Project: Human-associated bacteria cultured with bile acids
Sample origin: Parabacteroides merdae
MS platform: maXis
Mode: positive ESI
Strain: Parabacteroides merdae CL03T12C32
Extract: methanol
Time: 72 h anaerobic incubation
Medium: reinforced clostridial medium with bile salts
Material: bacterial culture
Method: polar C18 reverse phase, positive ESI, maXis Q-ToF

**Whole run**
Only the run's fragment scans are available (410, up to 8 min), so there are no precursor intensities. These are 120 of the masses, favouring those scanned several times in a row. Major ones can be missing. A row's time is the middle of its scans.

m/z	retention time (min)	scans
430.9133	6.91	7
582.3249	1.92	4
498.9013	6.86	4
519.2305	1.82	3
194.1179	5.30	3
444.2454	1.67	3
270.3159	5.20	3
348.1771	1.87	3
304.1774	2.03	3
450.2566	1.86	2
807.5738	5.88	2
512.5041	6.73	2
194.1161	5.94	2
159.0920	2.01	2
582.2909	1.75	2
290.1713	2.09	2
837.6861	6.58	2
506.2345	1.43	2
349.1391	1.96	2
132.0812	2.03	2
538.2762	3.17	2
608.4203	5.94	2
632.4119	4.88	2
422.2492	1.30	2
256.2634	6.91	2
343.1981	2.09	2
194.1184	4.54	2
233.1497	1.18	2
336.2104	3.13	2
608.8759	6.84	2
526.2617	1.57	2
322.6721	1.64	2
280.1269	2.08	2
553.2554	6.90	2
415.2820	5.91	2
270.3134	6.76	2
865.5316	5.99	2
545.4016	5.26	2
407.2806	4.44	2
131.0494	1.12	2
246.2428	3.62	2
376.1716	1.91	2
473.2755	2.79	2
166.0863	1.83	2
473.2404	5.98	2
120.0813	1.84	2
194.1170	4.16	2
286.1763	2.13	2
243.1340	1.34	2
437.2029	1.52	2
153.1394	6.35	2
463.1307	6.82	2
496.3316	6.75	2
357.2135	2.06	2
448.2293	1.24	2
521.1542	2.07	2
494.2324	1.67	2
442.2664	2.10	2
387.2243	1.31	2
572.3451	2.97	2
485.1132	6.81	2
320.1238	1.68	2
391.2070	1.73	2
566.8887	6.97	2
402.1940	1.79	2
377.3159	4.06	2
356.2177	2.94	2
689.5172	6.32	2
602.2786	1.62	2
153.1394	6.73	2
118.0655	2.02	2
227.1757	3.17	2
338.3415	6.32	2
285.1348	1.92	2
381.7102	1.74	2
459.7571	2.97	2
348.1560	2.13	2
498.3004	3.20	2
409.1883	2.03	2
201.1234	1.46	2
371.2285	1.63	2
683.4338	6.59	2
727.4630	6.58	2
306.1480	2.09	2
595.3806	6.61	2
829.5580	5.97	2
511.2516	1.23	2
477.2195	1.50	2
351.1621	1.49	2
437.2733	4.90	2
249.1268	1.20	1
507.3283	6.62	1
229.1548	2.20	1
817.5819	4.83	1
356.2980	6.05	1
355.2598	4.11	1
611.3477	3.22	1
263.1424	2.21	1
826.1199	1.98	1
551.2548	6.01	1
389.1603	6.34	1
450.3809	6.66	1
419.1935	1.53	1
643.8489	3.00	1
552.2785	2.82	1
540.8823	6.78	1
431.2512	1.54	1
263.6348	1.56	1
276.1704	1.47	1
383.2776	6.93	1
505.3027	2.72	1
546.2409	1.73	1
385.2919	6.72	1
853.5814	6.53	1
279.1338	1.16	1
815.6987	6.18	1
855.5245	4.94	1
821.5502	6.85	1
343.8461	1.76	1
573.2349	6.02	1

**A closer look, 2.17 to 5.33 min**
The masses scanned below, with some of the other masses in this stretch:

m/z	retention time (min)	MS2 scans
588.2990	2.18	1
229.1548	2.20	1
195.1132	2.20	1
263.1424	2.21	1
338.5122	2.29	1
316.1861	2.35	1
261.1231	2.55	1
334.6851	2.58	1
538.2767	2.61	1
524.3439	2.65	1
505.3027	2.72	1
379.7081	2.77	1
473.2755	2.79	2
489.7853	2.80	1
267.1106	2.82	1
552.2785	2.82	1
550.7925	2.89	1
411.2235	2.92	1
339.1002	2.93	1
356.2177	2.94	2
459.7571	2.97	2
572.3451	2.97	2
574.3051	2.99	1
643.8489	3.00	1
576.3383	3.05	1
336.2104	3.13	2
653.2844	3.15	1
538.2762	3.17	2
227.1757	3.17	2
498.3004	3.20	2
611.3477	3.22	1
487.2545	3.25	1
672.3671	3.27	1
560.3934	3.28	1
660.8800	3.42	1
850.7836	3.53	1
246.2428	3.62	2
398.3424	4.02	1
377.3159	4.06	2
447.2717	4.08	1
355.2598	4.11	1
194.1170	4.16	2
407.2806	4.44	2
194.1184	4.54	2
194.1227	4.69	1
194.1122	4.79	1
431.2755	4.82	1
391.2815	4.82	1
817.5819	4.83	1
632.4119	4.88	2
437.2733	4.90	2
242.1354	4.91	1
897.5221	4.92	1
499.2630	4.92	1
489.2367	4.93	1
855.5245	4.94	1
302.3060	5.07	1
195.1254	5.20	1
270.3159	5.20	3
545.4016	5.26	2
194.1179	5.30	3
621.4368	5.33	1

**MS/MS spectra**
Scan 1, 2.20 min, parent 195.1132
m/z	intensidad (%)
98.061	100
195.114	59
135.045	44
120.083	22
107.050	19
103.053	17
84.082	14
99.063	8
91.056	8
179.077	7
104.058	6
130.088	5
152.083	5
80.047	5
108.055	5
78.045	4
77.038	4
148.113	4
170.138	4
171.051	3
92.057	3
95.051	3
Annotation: Composition C10H15N2O2+; not identified further. A better scan would help confirm this.
Fragment ions:
- 195.114: C10H15N2O2+ precursor
- 135.045: C8H7O2+ (C2H8N2 lost)
- 103.053: C8H7+ (C2H8N2O2 lost)
- 98.061: C5H8NO+ (C5H7NO lost)

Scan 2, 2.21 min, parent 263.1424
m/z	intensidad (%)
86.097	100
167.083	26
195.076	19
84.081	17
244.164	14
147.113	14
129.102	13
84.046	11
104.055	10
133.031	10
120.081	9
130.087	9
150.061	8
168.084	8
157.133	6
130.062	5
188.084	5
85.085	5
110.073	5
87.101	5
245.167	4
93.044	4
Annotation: [M+H]+ of C11H22N2O3S; a weak lead is Leu-met, CSCCC(NC(=O)C(N)CC(C)C)C(=O)O or something close to it. Class: Carboxylic acids and derivatives.
Fragment ions:
- 157.133: C8H17N2O+
- 147.113: C6H15N2O2+
- 133.031: C5H9O2S+
- 129.102: C6H13N2O+
- 120.081: C8H10N+
- 93.044: C5H5N2+
- 86.097: C5H12N+
- 84.081: C5H10N+

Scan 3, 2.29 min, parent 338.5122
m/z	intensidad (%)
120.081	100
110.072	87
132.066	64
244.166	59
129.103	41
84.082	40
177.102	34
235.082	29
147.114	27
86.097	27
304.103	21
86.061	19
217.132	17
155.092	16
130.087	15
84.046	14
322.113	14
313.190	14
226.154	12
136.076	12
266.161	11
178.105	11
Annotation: By mass alone: 132.066 C5H10NO3+, 130.087 C6H12NO2+, 129.103 C6H13N2O+, 120.081 C8H10N+, 86.097 C5H12N+, 84.082 C5H10N+. Possible markers: 120.081 (phenylalanine immonium), 86.097 (leucine or isoleucine immonium), 84.082 (lysine or pipecolate immonium).

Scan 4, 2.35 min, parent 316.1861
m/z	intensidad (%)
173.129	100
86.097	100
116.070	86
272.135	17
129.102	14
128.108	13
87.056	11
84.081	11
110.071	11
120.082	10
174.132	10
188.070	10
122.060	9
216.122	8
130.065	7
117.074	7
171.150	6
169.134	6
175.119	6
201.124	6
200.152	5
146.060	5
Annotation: [M+H]+ of C14H25N3O5; a weak lead is Leu-Ser-Pro, CC(C)CC(N)C(=O)NC(CO)C(=O)N1CCCC1C(=O)O or something close to it. A better scan would help confirm this.
Possible structures for C14H25N3O5 [M+H]+ (probability):
- Leu-Ser-Pro, CC(C)CC(N)C(=O)NC(CO)C(=O)N1CCCC1C(=O)O 0.07
- Ser-Ile-Pro, CCC(C)C(NC(=O)C(N)CO)C(=O)N1CCCC1C(=O)O 0.07
- Ser-Leu-Pro, CC(C)CC(NC(=O)C(N)CO)C(=O)N1CCCC1C(=O)O 0.06
- other 0.80
Fragment ions:
- 272.135: C12H20N2O5+•
- 216.122: C10H18NO4+
- 201.124: C9H17N2O3+
- 188.070: C11H10NO2+
- 173.129: C8H17N2O2+
- 169.134: C9H17N2O+
- 146.060: C9H8NO+
- 130.065: C9H8N+
- 129.102: C6H13N2O+
- 128.108: C7H14NO+
- 122.060: C7H8NO+
- 116.070: C5H10NO2+
- 110.071: C5H8N3+
- 87.056: C3H7N2O+
- 86.097: C5H12N+
- 84.081: C5H10N+

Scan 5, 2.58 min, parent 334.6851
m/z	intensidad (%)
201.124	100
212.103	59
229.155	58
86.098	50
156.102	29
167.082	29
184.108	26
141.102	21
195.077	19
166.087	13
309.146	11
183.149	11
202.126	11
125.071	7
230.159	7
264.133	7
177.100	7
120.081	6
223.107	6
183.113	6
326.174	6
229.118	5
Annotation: By mass alone: 125.071 C6H9N2O+, 120.081 C8H10N+.

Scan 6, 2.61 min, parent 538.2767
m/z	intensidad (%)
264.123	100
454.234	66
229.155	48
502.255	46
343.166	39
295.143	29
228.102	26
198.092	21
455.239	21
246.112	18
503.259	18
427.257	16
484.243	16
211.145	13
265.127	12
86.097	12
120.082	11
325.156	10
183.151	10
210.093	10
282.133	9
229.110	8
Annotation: Best ion formula, uncertain: C26H40N3O9+.
Possible structures for C26H39N3O9 [M+H]+ (probability):
- CC(C)CC(NC(=O)C1CCCN1C(=O)C(Cc1ccccc1)NCC(=O)C(O)C(O)C(O)CO)C(=O)O (in silico) 0.06
- CCC(C)C(NC(=O)C1CCCN1C(=O)C(Cc1ccccc1)NCC(=O)C(O)C(O)C(O)CO)C(=O)O (in silico) 0.06
- other 0.88
Fragment ions:
- 502.255: C26H36N3O7+ (2 H2O lost)
- 484.243: C26H34N3O6+ (3 H2O lost)
- 454.234: C25H32N3O5+
- 343.166: C19H23N2O4+
- 295.143: C18H19N2O2+
- 282.133: C14H20NO5+
- 264.123: C14H18NO4+
- 246.112: C14H16NO3+
- 229.155: C11H21N2O3+
- 228.102: C14H14NO2+
- 211.145: C11H19N2O2+
- 198.092: C13H12NO+
- 120.082: C8H10N+
- 86.097: C5H12N+

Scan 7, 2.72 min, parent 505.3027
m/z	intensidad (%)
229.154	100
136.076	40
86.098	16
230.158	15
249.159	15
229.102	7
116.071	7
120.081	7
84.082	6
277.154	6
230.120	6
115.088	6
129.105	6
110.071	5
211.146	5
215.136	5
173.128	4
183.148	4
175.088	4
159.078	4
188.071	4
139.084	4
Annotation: [M+H]+ of C26H40N4O6; a weak lead is CCC(C)C(NC(=O)C1CCCN1C(=O)C(NC(=O)C(N)Cc1ccc(O)cc1)C(C)CC)C(=O)O or something close to it.
Possible structures for C26H40N4O6 [M+H]+ (probability):
- CCC(C)C(NC(=O)C1CCCN1C(=O)C(NC(=O)C(N)Cc1ccc(O)cc1)C(C)CC)C(=O)O 0.38
- CCC(C)C(NC(=O)C1CCCN1C(=O)C(CC(C)C)NC(=O)C(N)Cc1ccc(O)cc1)C(=O)O (in silico) 0.03
- CCC(C)C(NC(=O)C(N)Cc1ccc(O)cc1)C(=O)N1CCCC1C(=O)NC(CC(C)C)C(=O)O (in silico) 0.03
- other 0.56
Fragment ions:
- 277.154: C15H21N2O3+
- 249.159: C14H21N2O2+
- 229.154: C11H21N2O3+
- 229.102: C18H13+
- 183.148: C10H19N2O+
- 173.128: C8H17N2O2+
- 136.076: C8H10NO+
- 120.081: C8H10N+
- 116.071: C5H10NO2+
- 110.071: C5H8N3+

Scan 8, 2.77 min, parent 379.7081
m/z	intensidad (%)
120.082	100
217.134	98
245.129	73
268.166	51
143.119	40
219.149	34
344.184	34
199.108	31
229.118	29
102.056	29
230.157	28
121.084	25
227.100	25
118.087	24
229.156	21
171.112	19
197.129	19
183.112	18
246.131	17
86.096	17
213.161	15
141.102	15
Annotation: By mass alone: 118.087 C5H12NO2+, 102.056 C4H8NO2+, 86.096 C5H12N+. Possible markers: 86.096 (leucine or isoleucine immonium).

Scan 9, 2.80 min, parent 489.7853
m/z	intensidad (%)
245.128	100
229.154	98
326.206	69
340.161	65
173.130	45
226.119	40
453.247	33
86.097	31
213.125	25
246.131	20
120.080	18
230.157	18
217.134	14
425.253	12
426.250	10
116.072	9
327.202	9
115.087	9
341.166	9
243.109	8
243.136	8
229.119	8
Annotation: By mass alone: 120.080 C8H10N+, 115.087 C5H11N2O+. Possible markers: 120.080 (phenylalanine immonium).

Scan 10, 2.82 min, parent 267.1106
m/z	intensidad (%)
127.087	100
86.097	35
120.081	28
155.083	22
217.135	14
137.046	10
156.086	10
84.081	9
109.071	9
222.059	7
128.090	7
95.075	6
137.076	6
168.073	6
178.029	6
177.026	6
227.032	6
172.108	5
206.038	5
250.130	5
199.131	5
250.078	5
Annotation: Likely formula C11H14N4O4 ([M+H]+, ion C11H15N4O4+). A better scan would help confirm this.
Fragment ions:
- 137.046: C5H5N4O+
- 127.087: C6H11N2O+
- 120.081: C8H10N+
- 86.097: C5H12N+
- 84.081: C5H10N+

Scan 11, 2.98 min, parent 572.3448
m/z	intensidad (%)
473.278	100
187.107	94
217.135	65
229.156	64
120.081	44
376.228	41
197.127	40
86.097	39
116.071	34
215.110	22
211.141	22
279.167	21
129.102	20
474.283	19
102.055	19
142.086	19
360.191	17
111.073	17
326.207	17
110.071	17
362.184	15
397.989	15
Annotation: Best ion formula, uncertain: C30H46N5O6+.
Fragment ions:
- 473.278: C25H37N4O5+ (C5H9NO lost)
- 376.228: C25H30NO2+
- 360.191: C19H26N3O4+
- 326.207: C16H28N3O4+
- 279.167: C10H23N4O5+
- 229.156: C11H21N2O3+
- 217.135: C13H17N2O+
- 211.141: C6H19N4O4+
- 197.127: C8H15N5O+•
- 187.107: C8H15N2O3+
- 142.086: C7H12NO2+
- 129.102: C6H13N2O+
- 120.081: C8H10N+
- 116.071: C5H10NO2+
- 110.071: C5H8N3+
- 102.055: C4H8NO2+
- 86.097: C5H12N+

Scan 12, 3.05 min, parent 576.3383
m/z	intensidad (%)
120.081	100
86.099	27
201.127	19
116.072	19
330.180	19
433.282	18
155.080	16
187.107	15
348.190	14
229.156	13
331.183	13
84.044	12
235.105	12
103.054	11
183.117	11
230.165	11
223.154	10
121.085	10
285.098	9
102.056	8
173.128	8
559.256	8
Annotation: Best ion formula, uncertain: C29H46N5O7+.
Fragment ions:
- 433.282: C23H37N4O4+
- 348.190: C18H26N3O4+
- 331.183: C13H25N5O5+•
- 330.180: C18H24N3O3+
- 230.165: C14H20N3+
- 229.156: C11H21N2O3+
- 223.154: C10H23O5+
- 201.127: C14H17O+
- 187.107: C8H15N2O3+
- 183.117: C14H15+
- 173.128: C8H17N2O2+
- 155.080: C5H9N5O+•
- 120.081: C8H10N+
- 103.054: C8H7+
- 102.056: C4H8NO2+
- 84.044: C4H6NO+

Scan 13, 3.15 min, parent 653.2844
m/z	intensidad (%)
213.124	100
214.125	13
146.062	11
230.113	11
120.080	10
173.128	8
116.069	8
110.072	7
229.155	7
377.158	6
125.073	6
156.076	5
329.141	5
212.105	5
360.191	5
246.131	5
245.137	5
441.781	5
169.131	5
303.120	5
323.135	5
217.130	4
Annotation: By mass alone: 156.076 C6H10N3O2+, 120.080 C8H10N+.

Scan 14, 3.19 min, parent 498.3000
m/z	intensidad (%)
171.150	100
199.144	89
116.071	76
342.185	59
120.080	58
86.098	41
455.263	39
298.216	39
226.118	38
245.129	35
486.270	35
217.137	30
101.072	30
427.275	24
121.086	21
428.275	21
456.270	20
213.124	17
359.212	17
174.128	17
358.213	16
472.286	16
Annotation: Ranked ion formulas (unconfirmed): C25H44N3O5S+ 0.10. By mass alone: 174.128 C12H16N+, 171.150 C9H19N2O+, 121.086 C5H13O3+, 120.080 C8H10N+, 116.071 C5H10NO2+, 101.072 C4H9N2O+. Possible markers: 120.080 (phenylalanine immonium).

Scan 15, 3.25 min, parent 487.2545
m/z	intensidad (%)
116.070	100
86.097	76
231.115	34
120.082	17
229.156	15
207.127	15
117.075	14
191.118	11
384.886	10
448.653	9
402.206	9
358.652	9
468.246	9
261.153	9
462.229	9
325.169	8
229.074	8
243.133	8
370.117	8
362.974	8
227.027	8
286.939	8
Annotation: Best ion formula, uncertain: C25H35N4O6+.
Possible structures for C25H34N4O6 [M+H]+ (probability):
- CCC(C)C(NC(=O)C(Cc1ccccc1)NC(=O)C1CCC(=O)N1)C(=O)N1CCCC1C(=O)O (in silico) 0.11
- other 0.89
Fragment ions:
- 325.169: C23H21N2+
- 243.133: C11H19N2O4+
- 229.156: C14H19N3+•
- 191.118: C11H15N2O+
- 116.070: C5H10NO2+
- 86.097: C5H12N+

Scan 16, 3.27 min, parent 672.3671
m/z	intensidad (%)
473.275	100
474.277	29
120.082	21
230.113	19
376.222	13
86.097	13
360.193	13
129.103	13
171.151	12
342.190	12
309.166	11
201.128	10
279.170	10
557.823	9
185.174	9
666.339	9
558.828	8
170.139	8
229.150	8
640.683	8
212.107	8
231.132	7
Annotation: By mass alone: 129.103 C6H13N2O+, 86.097 C5H12N+.

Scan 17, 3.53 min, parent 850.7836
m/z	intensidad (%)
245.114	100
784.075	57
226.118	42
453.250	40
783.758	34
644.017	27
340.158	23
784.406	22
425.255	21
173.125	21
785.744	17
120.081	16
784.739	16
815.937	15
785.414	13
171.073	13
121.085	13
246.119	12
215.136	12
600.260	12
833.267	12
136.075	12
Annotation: Best ion formula, uncertain: C53H104NO6+. A better scan would help confirm this. Much of the strong signal is not assigned to this ion.

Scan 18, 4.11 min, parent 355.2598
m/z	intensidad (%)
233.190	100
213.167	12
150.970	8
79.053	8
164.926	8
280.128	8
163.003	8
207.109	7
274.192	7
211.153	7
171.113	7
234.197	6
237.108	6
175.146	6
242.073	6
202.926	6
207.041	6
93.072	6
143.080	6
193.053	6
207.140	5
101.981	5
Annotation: Best ion formula, uncertain: C19H35N2O4+.
Fragment ions:
- 233.190: C16H25O+
- 171.113: C8H15N2O2+
- 79.053: C6H7+

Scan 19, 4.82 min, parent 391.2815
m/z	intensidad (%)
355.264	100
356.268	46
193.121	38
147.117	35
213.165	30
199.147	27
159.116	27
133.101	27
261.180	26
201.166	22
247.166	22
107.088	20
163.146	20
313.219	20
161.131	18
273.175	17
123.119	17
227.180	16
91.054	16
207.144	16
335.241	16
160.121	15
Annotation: By mass alone: 147.117 C11H15+, 133.101 C10H13+, 91.054 C7H7+. Possible markers: 91.054 (benzyl or tropylium).

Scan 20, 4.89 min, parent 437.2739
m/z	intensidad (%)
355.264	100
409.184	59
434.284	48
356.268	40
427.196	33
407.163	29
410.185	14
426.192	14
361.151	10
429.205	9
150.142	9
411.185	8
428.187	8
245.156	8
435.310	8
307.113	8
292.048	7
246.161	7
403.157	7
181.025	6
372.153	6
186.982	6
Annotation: Best ion formula, uncertain: C25H41O4S+. A better scan would help confirm this. Much of the strong signal is not assigned to this ion.

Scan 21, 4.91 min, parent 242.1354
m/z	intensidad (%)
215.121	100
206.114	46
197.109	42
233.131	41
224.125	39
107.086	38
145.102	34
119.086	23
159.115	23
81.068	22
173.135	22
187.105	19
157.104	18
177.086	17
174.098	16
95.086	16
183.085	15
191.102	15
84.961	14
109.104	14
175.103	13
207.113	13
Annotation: Neutral losses: H2O to 224.125, 2 H2O to 206.114.

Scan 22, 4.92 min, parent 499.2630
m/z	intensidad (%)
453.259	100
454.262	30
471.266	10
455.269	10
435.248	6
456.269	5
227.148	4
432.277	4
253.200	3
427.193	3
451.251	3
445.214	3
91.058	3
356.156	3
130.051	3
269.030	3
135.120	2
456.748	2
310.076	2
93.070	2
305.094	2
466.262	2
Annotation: Neutral losses: CO to 471.266, CH2O2 to 453.259.

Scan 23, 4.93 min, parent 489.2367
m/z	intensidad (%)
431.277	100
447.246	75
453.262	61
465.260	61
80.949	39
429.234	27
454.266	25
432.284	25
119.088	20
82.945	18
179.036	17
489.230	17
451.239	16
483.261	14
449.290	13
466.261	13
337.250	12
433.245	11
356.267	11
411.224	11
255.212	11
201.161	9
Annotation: Neutral losses: HCl to 453.262.

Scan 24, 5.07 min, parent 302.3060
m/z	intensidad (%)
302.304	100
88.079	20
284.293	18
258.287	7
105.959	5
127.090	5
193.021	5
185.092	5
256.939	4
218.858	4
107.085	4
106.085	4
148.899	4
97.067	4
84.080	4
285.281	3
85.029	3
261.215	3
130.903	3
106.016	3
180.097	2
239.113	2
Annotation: Best ion formula, uncertain: C18H40NO2+.

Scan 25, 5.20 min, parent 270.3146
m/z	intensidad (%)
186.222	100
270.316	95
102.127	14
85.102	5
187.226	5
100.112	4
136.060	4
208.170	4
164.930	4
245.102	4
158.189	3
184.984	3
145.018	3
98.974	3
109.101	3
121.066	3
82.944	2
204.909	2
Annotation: Composition C18H40N+; not identified further. Class: Organonitrogen compounds. A better scan would help confirm this.
Fragment ions:
- 270.316: C18H40N+ precursor
- 186.222: C12H28N+ (C6H12 lost)
- 102.127: C6H16N+
- 100.112: C6H14N+

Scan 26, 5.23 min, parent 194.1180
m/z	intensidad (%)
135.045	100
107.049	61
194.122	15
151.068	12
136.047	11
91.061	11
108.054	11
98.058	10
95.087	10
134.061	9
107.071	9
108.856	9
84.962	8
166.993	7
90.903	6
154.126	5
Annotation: Composition C11H16NO2+; not identified further. A better scan would help confirm this.

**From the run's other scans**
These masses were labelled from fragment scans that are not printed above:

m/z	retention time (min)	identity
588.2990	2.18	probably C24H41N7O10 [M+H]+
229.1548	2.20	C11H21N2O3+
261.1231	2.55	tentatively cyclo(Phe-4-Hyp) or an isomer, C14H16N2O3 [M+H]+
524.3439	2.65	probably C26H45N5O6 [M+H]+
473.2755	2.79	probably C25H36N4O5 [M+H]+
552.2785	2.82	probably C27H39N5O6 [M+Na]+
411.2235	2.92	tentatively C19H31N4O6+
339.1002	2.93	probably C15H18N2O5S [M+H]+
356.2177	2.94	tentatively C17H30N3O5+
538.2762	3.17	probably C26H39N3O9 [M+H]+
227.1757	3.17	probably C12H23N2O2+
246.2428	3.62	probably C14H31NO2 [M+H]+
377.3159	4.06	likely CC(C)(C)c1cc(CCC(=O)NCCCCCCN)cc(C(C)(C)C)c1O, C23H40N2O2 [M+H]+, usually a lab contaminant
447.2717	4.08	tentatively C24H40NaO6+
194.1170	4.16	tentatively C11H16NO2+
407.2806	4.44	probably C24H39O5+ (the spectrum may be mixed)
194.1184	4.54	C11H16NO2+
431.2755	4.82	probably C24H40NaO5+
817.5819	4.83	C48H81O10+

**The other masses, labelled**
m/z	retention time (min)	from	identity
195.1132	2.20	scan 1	probably C10H15N2O2+
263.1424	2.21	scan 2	tentatively Leu-met or an isomer, C11H22N2O3S [M+H]+
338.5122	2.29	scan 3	unlabelled
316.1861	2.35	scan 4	tentatively Leu-Ser-Pro or an isomer, C14H25N3O5 [M+H]+
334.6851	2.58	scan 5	unlabelled
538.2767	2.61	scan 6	tentatively C26H40N3O9+
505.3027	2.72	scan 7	tentatively CCC(C)C(NC(=O)C1CCCN1C(=O)C(NC(=O)C(N)Cc1ccc(O)cc1)C(C)CC)C(=O)O or an isomer, C26H40N4O6 [M+H]+
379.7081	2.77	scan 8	unlabelled
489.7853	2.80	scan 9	unlabelled
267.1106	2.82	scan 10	probably C11H14N4O4 [M+H]+
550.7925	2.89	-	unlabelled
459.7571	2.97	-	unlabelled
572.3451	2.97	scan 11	tentatively C30H46N5O6+
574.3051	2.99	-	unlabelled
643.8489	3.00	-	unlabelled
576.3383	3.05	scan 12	tentatively C29H46N5O7+
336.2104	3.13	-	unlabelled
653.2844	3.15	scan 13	unlabelled
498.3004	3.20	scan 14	unlabelled
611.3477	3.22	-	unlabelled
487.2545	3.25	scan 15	tentatively C25H35N4O6+
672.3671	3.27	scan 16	unlabelled
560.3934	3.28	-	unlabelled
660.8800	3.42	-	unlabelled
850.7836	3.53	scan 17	tentatively C53H104NO6+ (the spectrum may be mixed)
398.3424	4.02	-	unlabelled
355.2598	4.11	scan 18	tentatively C19H35N2O4+
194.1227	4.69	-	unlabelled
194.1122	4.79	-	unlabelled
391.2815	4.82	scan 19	unlabelled
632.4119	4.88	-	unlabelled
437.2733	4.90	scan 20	tentatively C25H41O4S+ (the spectrum may be mixed)
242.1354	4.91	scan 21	unlabelled
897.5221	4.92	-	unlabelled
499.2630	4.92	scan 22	unlabelled
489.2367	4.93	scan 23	unlabelled
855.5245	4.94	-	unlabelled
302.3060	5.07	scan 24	tentatively C18H40NO2+
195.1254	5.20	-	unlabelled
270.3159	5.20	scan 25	probably C18H40N+
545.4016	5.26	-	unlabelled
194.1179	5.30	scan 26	probably C11H16NO2+
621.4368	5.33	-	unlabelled